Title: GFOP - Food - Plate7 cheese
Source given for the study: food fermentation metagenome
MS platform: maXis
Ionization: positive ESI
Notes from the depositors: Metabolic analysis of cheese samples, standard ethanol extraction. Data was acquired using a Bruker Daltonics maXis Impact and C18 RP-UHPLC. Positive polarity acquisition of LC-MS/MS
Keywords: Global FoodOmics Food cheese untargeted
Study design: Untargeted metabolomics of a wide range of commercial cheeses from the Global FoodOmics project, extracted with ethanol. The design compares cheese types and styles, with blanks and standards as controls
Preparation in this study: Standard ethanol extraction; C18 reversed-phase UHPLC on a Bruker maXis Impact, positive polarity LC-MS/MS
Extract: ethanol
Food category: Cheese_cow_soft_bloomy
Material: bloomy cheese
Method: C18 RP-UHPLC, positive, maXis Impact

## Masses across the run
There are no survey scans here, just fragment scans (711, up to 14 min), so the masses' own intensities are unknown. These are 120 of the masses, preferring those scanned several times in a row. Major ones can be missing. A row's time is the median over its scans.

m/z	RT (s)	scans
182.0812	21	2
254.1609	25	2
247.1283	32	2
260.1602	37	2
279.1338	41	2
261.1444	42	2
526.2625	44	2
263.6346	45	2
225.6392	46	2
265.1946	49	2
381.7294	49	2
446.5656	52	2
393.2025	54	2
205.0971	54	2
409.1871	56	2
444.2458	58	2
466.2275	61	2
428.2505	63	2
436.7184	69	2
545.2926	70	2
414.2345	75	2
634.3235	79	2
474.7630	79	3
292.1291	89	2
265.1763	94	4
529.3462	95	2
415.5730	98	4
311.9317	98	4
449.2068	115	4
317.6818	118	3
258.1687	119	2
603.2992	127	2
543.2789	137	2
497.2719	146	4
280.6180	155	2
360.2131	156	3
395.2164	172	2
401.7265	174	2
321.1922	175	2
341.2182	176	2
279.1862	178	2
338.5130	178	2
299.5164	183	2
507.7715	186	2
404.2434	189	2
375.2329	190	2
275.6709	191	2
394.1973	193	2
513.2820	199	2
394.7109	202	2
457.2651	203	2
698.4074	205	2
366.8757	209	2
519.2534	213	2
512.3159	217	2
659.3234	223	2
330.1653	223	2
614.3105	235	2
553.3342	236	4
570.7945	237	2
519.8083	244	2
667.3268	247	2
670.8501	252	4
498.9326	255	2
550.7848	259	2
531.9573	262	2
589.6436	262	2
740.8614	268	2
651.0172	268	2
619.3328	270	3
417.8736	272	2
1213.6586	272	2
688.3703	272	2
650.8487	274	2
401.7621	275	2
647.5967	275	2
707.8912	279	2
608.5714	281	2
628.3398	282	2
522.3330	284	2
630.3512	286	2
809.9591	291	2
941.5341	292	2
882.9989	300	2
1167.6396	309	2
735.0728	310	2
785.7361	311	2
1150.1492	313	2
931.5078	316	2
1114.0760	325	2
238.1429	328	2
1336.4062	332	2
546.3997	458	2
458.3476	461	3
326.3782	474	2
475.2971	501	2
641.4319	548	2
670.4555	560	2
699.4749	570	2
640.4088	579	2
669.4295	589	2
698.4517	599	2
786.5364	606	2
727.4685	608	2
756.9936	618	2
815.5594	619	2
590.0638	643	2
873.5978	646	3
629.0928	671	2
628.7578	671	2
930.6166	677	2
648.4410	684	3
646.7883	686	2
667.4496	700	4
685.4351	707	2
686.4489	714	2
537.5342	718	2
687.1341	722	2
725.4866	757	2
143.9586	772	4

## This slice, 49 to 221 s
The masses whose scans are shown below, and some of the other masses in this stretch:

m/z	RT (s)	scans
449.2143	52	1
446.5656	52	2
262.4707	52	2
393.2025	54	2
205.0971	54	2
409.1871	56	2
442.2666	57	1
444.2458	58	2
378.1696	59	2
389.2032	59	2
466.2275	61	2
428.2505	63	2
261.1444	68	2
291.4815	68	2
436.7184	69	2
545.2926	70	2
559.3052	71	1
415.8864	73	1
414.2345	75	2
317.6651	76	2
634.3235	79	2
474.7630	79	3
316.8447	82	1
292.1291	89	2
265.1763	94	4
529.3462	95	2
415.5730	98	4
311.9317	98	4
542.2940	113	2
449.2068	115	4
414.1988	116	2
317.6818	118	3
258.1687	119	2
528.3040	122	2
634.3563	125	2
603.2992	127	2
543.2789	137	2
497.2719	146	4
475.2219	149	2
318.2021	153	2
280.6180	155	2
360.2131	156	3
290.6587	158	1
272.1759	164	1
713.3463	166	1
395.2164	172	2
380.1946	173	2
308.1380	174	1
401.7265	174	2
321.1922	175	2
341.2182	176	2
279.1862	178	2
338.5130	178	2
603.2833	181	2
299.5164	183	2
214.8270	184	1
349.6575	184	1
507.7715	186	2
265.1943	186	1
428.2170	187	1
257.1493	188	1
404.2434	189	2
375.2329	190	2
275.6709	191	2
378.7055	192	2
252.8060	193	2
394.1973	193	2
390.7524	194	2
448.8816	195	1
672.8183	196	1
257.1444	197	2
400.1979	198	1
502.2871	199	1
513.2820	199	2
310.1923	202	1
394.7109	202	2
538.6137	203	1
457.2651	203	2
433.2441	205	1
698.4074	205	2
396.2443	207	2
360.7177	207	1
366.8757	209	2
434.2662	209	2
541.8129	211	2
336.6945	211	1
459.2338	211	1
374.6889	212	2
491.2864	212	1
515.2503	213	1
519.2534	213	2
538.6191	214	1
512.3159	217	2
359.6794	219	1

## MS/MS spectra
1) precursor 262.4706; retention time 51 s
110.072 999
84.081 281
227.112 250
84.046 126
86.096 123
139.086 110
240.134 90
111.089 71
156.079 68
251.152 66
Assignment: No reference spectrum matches. Formula: undetermined.

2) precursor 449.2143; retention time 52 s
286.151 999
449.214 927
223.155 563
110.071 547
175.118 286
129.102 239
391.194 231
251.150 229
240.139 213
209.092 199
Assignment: Best ion formula, uncertain: C20H29N6O6+. A better scan would help confirm this.

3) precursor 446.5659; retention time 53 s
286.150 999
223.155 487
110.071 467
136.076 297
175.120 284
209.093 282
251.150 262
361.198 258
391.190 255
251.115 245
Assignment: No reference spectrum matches. Formula: undetermined. Fragments with one fitting formula: 136.076 C8H10NO+, 110.071 C5H8N3+. Possible markers: 136.076 (tyrosine immonium), 110.071 (histidine immonium).

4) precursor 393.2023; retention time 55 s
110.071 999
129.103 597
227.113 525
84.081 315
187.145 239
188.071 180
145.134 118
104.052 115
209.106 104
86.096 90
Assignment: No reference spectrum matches. Tentative formulas, best first: C19H26N6NaO2+, score 0.37. Fragments with one fitting formula: 145.134 C7H17N2O+, 129.103 C6H13N2O+, 86.096 C5H12N+, 84.081 C5H10N+. Possible markers: 84.081 (lysine or pipecolate immonium).

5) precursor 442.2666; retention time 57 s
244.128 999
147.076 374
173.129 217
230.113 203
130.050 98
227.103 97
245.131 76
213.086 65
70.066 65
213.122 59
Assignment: Likely formula C20H35N5O6 ([M+H]+, ion C20H36N5O6+). A better scan would help confirm this.
Candidates for C20H35N5O6 [M+H]+, with the chance of each: CCC(C)C(N)C(=O)NC(C(=O)N1CCCC1C(=O)NC(CC(N)=O)C(=O)O)C(C)C (in silico): 8% | CC(C)CC(N)C(=O)NC(C(=O)N1CCCC1C(=O)NC(CC(N)=O)C(=O)O)C(C)C (in silico): 6% | none of these: 86%

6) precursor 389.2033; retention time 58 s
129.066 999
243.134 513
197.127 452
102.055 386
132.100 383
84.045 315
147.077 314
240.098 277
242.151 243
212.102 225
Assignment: [M+H]+ of C16H28N4O7; a weak lead is Glu-Gln-Leu, CC(C)CC(NC(=O)C(CCC(N)=O)NC(=O)C(N)CCC(=O)O)C(=O)O or something close to it.
Candidates for C16H28N4O7 [M+H]+, with the chance of each: Glu-Gln-Leu, CC(C)CC(NC(=O)C(CCC(N)=O)NC(=O)C(N)CCC(=O)O)C(=O)O: 24% | Glu-Gln-Ile, CCC(C)C(NC(=O)C(CCC(N)=O)NC(=O)C(N)CCC(=O)O)C(=O)O: 6% | Gln-Glu-Leu, CC(C)CC(NC(=O)C(CCC(=O)O)NC(=O)C(N)CCC(N)=O)C(=O)O: 3% | none of these: 67%

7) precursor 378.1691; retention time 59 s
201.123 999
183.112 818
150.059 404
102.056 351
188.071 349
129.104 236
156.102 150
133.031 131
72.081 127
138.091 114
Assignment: [M+H]+ of C15H27N3O6S; a weak lead is Glu-Val-Met, CSCCC(NC(=O)C(NC(=O)C(N)CCC(=O)O)C(C)C)C(=O)O or something close to it.

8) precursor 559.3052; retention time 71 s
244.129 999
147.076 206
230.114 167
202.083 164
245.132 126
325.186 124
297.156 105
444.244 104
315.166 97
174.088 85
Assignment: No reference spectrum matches. Tentative formulas, best first: C23H47N2O13+, score 0.09. Fragments with one fitting formula: 147.076 C5H11N2O3+.

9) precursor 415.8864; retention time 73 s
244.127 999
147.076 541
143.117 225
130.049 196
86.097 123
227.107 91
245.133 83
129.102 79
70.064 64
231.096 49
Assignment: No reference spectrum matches. Formula: undetermined. Fragments with one fitting formula: 147.076 C5H11N2O3+, 130.049 C5H8NO3+, 129.102 C6H13N2O+, 70.064 C4H8N+.

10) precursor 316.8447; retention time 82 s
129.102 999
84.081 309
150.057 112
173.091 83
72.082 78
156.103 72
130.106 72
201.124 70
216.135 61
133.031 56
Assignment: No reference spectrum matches. Formula: undetermined. Fragments with one fitting formula: 84.081 C5H10N+, 72.082 C4H10N+. Possible markers: 84.081 (lysine or pipecolate immonium).

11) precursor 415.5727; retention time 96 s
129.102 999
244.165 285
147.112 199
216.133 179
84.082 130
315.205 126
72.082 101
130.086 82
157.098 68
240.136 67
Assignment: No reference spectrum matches. Formula: undetermined. Fragments with one fitting formula: 147.112 C6H15N2O2+, 84.082 C5H10N+.

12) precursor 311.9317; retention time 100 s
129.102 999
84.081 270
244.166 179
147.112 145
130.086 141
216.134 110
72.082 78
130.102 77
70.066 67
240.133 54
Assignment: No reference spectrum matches. Formula: undetermined. Fragments with one fitting formula: 84.081 C5H10N+. Possible markers: 84.081 (lysine or pipecolate immonium).

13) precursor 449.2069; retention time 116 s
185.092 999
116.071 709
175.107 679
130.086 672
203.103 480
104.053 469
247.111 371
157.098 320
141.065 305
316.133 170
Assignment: [M+H]+ of C18H32N4O7S; a weak lead is CSCCC(NC(=O)C(NC(=O)C(N)C(C)O)C(C)O)C(=O)N1CCCC1C(=O)O or something close to it. Class: Carboxylic acids and derivatives.

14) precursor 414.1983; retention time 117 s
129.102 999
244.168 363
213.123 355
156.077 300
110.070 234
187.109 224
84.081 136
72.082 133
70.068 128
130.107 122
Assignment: Best ion formula, uncertain: C17H28N5O7+. This spectrum alone may not be enough to confirm it.

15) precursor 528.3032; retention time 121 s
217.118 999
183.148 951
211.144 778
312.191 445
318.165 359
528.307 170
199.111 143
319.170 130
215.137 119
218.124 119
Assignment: Likely formula C24H41N5O8 ([M+H]+, ion C24H42N5O8+). Class: Polypeptides.
Candidates for C24H41N5O8 [M+H]+, with the chance of each: CC(C)CC(NC(=O)C1CCCN1)C(=O)NC(C(=O)N1CCCC1C(=O)NC(C(=O)O)C(C)O)C(C)O (in silico): 13% | CCC(C)C(NC(=O)C1CCCN1)C(=O)NC(C(=O)N1CCCC1C(=O)NC(C(=O)O)C(C)O)C(C)O (in silico): 5% | none of these: 82%

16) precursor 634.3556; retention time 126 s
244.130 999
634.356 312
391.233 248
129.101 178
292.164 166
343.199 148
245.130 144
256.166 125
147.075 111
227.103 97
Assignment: Likely formula C30H47N7O8 ([M+H]+, ion C30H48N7O8+). Class: Carboxylic acids and derivatives.
Candidates for C30H47N7O8 [M+H]+, with the chance of each: CC(C)C(NC(=O)C(CCCCN)NC(=O)C(N)Cc1ccc(O)cc1)C(=O)N1CCCC1C(=O)NC(CCC(N)=O)C(=O)O (in silico): 21% | CC(C)C(NC(=O)C(Cc1ccc(O)cc1)NC(=O)C(N)CCCCN)C(=O)N1CCCC1C(=O)NC(CCC(N)=O)C(=O)O (in silico): 4% | none of these: 75%

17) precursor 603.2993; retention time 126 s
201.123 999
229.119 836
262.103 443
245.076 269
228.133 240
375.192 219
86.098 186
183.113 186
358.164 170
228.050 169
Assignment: Likely formula C25H42N6O11 ([M+H]+, ion C25H43N6O11+).

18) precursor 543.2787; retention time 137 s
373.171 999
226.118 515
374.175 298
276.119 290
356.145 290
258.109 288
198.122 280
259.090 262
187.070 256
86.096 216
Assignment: Likely formula C23H38N6O9 ([M+H]+, ion C23H39N6O9+).

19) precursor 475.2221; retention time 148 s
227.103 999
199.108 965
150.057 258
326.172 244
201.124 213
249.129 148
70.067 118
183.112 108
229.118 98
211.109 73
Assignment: Likely formula C20H34N4O7S ([M+H]+, ion C20H35N4O7S+). Class: Polypeptides.
Candidates for C20H34N4O7S [M+H]+, with the chance of each: CSCCC(NC(=O)C(NC(=O)C(CCC(=O)O)NC(=O)C1CCCN1)C(C)C)C(=O)O (in silico): 23% | none of these: 77%

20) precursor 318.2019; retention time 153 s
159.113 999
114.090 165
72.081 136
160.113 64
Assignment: Likely formula C14H27N3O5 ([M+H]+, ion C14H28N3O5+). Class: Carboxylic acids and derivatives.
Candidates for C14H27N3O5 [M+H]+, with the chance of each: Ser-Val-Leu, CC(C)CC(NC(=O)C(NC(=O)C(N)CO)C(C)C)C(=O)O: 15% | Ser-Val-Ile, CCC(C)C(NC(=O)C(NC(=O)C(N)CO)C(C)C)C(=O)O: 12% | none of these: 73%

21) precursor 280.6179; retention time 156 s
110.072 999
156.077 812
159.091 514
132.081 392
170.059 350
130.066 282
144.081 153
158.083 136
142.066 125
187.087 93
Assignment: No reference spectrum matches. Formula: undetermined.

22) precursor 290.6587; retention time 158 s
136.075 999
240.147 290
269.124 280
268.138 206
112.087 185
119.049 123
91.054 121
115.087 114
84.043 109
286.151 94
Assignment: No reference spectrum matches. Formula: undetermined.

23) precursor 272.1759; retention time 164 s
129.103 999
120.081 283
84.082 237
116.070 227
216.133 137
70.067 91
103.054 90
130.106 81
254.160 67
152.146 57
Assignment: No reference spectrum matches. Tentative formulas, best first: C16H22N3O+, score 0.73. Top candidate: [M+H]+ of C16H21N3O. Fragments with one fitting formula: 120.081 C8H10N+, 103.054 C8H7+, 84.082 C5H10N+. Possible markers: 120.081 (phenylalanine immonium), 84.082 (lysine or pipecolate immonium).

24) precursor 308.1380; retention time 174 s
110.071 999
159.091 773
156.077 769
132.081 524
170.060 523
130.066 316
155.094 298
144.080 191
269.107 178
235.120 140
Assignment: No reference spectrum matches. Formula: undetermined. Fragments with one fitting formula: 159.091 C10H11N2+, 144.080 C10H10N+, 132.081 C9H10N+, 130.066 C9H8N+, 110.071 C5H8N3+. Possible markers: 159.091 (tryptophan immonium), 130.066 (indole methylene), 110.071 (histidine immonium).

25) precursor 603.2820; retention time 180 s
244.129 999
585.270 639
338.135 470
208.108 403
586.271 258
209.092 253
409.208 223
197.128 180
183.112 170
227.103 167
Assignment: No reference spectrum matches. Tentative formulas, best first: C33H39N4O7+, score 0.08. Losses from the precursor: H2O to 585.270.

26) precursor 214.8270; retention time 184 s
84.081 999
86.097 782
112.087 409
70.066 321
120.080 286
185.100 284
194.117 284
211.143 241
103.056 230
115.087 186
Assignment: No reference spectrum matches. Formula: undetermined.

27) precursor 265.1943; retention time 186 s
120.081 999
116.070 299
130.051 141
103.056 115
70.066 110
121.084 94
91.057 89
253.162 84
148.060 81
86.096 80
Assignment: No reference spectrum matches. Tentative formulas, best first: C12H29N2O2S+, score 0.48. Fragments with one fitting formula: 86.096 C5H12N+.

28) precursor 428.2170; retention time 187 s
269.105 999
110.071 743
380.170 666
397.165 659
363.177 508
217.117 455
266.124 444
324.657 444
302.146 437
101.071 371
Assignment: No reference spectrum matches. Formula: undetermined. Fragments with one fitting formula: 110.071 C5H8N3+, 101.071 C4H9N2O+. Possible markers: 110.071 (histidine immonium).

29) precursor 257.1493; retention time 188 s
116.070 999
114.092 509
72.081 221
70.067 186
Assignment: [M+H]+ of C12H20N2O4; a weak lead is CC(=O)NC(C(=O)N1CCCC1C(=O)O)C(C)C or something close to it. Class: Carboxylic acids and derivatives.

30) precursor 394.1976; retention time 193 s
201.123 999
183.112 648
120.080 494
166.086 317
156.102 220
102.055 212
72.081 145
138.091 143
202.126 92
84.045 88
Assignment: C19H27N3O6, [M+H]+: Glu-Val-Phe or an isomer (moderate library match). CC(C)C(NC(=O)C(N)CCC(=O)O)C(=O)NC(Cc1ccccc1)C(=O)O

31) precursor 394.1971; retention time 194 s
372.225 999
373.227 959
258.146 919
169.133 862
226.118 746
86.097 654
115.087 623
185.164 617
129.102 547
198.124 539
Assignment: Ion formula C19H28N3O6+; adduct and structure open. Class: Polypeptides. A better scan would help confirm this.

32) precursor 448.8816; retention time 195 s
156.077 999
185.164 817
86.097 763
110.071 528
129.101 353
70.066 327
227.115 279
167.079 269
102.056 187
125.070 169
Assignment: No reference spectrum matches. Formula: undetermined. Fragments with one fitting formula: 102.056 C4H8NO2+, 86.097 C5H12N+. Possible markers: 86.097 (leucine or isoleucine immonium).

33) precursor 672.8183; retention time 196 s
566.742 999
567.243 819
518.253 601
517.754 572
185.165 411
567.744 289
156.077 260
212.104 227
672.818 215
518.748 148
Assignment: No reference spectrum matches. Formula: undetermined.

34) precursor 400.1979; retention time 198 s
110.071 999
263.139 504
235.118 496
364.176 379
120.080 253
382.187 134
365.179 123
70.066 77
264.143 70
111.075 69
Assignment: [M+H]+ of C20H25N5O4; a weak lead is NC(Cc1cnc[nH]1)C(=O)N1CCCC1C(=O)NC(Cc1ccccc1)C(=O)O or something close to it. Class: Polypeptides.
Candidates for C20H25N5O4 [M+H]+, with the chance of each: NC(Cc1cnc[nH]1)C(=O)N1CCCC1C(=O)NC(Cc1ccccc1)C(=O)O: 44% | none of these: 56%

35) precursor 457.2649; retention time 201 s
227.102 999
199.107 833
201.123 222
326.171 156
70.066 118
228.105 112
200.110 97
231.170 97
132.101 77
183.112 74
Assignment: Likely formula C21H36N4O7 ([M+H]+, ion C21H37N4O7+).

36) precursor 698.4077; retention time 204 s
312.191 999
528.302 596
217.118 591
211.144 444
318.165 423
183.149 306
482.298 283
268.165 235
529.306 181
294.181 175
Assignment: Likely formula C32H55N7O10 ([M+H]+, ion C32H56N7O10+). Class: Polypeptides.

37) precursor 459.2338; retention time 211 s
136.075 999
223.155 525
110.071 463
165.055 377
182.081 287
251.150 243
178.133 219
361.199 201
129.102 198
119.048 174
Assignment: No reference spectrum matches. Formula: undetermined. Fragments with one fitting formula: 110.071 C5H8N3+. Possible markers: 110.071 (histidine immonium).

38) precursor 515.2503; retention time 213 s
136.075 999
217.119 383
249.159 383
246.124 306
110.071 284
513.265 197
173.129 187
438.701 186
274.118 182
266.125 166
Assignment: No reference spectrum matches. Formula: undetermined. Fragments with one fitting formula: 110.071 C5H8N3+. Possible markers: 110.071 (histidine immonium).

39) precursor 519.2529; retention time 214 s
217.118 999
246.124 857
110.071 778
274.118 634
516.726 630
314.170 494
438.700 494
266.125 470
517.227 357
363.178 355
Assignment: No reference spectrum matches. Formula: undetermined. Fragments with one fitting formula: 110.071 C5H8N3+. Possible markers: 110.071 (histidine immonium).

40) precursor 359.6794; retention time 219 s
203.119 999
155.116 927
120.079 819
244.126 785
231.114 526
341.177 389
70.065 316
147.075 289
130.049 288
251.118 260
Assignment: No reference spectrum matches. Formula: undetermined. Fragments with one fitting formula: 70.065 C4H8N+. Possible markers: 70.065 (proline immonium).

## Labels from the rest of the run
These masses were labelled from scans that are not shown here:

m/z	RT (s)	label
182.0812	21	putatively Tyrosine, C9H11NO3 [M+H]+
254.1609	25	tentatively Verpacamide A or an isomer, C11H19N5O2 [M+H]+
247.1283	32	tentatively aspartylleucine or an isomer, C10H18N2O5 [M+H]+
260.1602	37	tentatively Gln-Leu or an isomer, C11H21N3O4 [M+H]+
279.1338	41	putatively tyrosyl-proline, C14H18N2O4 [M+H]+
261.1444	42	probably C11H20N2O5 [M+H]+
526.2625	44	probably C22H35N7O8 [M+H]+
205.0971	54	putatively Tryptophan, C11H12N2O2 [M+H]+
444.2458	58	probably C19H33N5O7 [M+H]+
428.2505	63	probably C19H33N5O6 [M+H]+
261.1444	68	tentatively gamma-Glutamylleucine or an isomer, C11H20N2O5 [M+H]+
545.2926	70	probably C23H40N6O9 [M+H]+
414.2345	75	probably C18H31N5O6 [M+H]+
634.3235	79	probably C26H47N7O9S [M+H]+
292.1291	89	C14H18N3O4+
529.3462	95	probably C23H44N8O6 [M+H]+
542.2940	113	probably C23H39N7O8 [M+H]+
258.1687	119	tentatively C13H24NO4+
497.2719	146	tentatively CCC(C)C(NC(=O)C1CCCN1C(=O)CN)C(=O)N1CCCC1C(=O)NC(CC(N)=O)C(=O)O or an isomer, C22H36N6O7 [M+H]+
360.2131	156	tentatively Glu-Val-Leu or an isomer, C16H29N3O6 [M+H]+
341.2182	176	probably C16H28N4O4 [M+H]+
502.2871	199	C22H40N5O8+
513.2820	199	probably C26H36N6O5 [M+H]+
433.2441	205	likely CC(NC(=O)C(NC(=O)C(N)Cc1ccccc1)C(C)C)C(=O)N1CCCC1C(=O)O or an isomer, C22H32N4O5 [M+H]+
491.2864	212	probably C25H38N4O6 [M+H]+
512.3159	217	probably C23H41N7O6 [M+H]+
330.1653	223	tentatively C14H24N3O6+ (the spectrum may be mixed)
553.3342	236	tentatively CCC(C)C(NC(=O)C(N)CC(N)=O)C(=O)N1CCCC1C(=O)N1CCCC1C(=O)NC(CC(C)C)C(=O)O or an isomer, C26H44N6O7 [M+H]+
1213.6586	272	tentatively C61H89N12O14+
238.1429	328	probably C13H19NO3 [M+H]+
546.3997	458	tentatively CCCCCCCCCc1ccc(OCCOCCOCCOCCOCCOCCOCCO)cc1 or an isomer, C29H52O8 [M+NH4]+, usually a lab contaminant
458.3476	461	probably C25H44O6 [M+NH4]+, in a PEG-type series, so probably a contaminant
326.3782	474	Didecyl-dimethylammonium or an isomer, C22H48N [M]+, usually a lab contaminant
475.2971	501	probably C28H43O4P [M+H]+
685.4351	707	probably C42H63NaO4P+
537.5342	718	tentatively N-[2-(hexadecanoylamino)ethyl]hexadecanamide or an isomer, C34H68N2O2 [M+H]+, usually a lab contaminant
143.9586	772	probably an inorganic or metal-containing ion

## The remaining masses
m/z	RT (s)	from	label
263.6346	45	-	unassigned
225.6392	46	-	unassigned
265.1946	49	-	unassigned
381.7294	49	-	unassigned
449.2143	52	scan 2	tentatively C20H29N6O6+
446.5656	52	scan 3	unassigned
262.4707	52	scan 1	unassigned
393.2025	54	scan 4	unassigned
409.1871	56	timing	probably [2M+H]+ of the molecule that gives 205.0971 (putatively Tryptophan)
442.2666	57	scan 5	probably C20H35N5O6 [M+H]+
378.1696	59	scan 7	tentatively Glu-Val-Met or an isomer, C15H27N3O6S [M+H]+
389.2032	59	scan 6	tentatively Glu-Gln-Leu or an isomer, C16H28N4O7 [M+H]+
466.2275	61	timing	probably [M+Na]+ of the molecule that gives 444.2458 (C19H33N5O7)
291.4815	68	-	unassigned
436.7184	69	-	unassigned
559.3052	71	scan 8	unassigned
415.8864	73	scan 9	unassigned
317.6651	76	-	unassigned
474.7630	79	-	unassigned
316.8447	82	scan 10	unassigned
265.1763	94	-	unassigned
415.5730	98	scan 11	unassigned
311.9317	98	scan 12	unassigned
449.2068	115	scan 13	tentatively CSCCC(NC(=O)C(NC(=O)C(N)C(C)O)C(C)O)C(=O)N1CCCC1C(=O)O or an isomer, C18H32N4O7S [M+H]+
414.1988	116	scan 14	tentatively C17H28N5O7+
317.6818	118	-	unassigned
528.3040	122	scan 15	probably C24H41N5O8 [M+H]+
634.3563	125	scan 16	probably C30H47N7O8 [M+H]+
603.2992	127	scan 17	probably C25H42N6O11 [M+H]+
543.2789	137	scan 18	probably C23H38N6O9 [M+H]+
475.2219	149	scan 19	probably C20H34N4O7S [M+H]+
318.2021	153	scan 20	probably C14H27N3O5 [M+H]+
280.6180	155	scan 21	unassigned
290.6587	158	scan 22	unassigned
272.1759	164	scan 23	unassigned
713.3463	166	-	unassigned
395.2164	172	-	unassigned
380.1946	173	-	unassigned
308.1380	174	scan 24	unassigned
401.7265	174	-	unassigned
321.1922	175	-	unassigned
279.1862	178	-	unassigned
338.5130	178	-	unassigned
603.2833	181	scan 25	unassigned
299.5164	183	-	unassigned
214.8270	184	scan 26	unassigned
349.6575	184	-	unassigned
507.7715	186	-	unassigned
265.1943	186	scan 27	unassigned
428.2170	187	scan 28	unassigned
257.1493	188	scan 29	tentatively CC(=O)NC(C(=O)N1CCCC1C(=O)O)C(C)C or an isomer, C12H20N2O4 [M+H]+
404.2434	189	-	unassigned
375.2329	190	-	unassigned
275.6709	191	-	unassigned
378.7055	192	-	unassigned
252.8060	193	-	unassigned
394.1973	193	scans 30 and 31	tentatively Glu-Val-Phe or an isomer, C19H27N3O6 [M+H]+
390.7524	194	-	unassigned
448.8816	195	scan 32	unassigned
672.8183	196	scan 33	unassigned
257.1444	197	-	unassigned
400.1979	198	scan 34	tentatively NC(Cc1cnc[nH]1)C(=O)N1CCCC1C(=O)NC(Cc1ccccc1)C(=O)O or an isomer, C20H25N5O4 [M+H]+
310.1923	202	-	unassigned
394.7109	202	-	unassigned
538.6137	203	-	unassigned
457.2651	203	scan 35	probably C21H36N4O7 [M+H]+
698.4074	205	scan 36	probably C32H55N7O10 [M+H]+
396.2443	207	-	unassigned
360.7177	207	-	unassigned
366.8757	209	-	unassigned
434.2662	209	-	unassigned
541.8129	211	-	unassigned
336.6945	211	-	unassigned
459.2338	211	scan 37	unassigned
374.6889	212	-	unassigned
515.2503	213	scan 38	unassigned
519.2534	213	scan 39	unassigned
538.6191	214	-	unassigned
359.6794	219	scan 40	unassigned
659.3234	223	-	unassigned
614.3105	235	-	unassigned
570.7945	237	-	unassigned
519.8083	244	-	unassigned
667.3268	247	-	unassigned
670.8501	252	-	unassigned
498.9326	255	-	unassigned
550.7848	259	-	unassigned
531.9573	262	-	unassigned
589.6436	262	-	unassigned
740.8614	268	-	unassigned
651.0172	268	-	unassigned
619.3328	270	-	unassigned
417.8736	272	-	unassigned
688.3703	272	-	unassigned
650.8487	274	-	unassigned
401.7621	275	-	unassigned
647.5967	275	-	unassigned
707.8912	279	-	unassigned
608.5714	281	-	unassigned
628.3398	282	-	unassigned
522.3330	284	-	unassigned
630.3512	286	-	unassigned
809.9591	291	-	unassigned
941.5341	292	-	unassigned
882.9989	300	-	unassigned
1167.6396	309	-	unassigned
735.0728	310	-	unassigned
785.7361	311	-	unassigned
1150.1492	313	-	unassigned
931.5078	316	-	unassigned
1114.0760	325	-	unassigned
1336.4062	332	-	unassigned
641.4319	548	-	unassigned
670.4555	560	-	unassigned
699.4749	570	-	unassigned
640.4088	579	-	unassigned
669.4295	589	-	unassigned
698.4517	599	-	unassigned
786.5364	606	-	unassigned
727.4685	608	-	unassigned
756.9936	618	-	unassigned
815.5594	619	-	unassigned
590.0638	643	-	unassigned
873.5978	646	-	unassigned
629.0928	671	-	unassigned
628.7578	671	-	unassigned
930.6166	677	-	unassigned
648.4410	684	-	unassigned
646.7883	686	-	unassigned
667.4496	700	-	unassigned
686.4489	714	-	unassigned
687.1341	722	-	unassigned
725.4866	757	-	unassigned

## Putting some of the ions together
- At 54 s, 2 masses probably come from one molecule, putatively Tryptophan (C11H12N2O2): 205.0971 [M+H]+ and 409.1871 [2M+H]+.
- At 58 s, 2 masses probably come from one molecule, C19H33N5O7: 444.2458 [M+H]+ and 466.2275 [M+Na]+.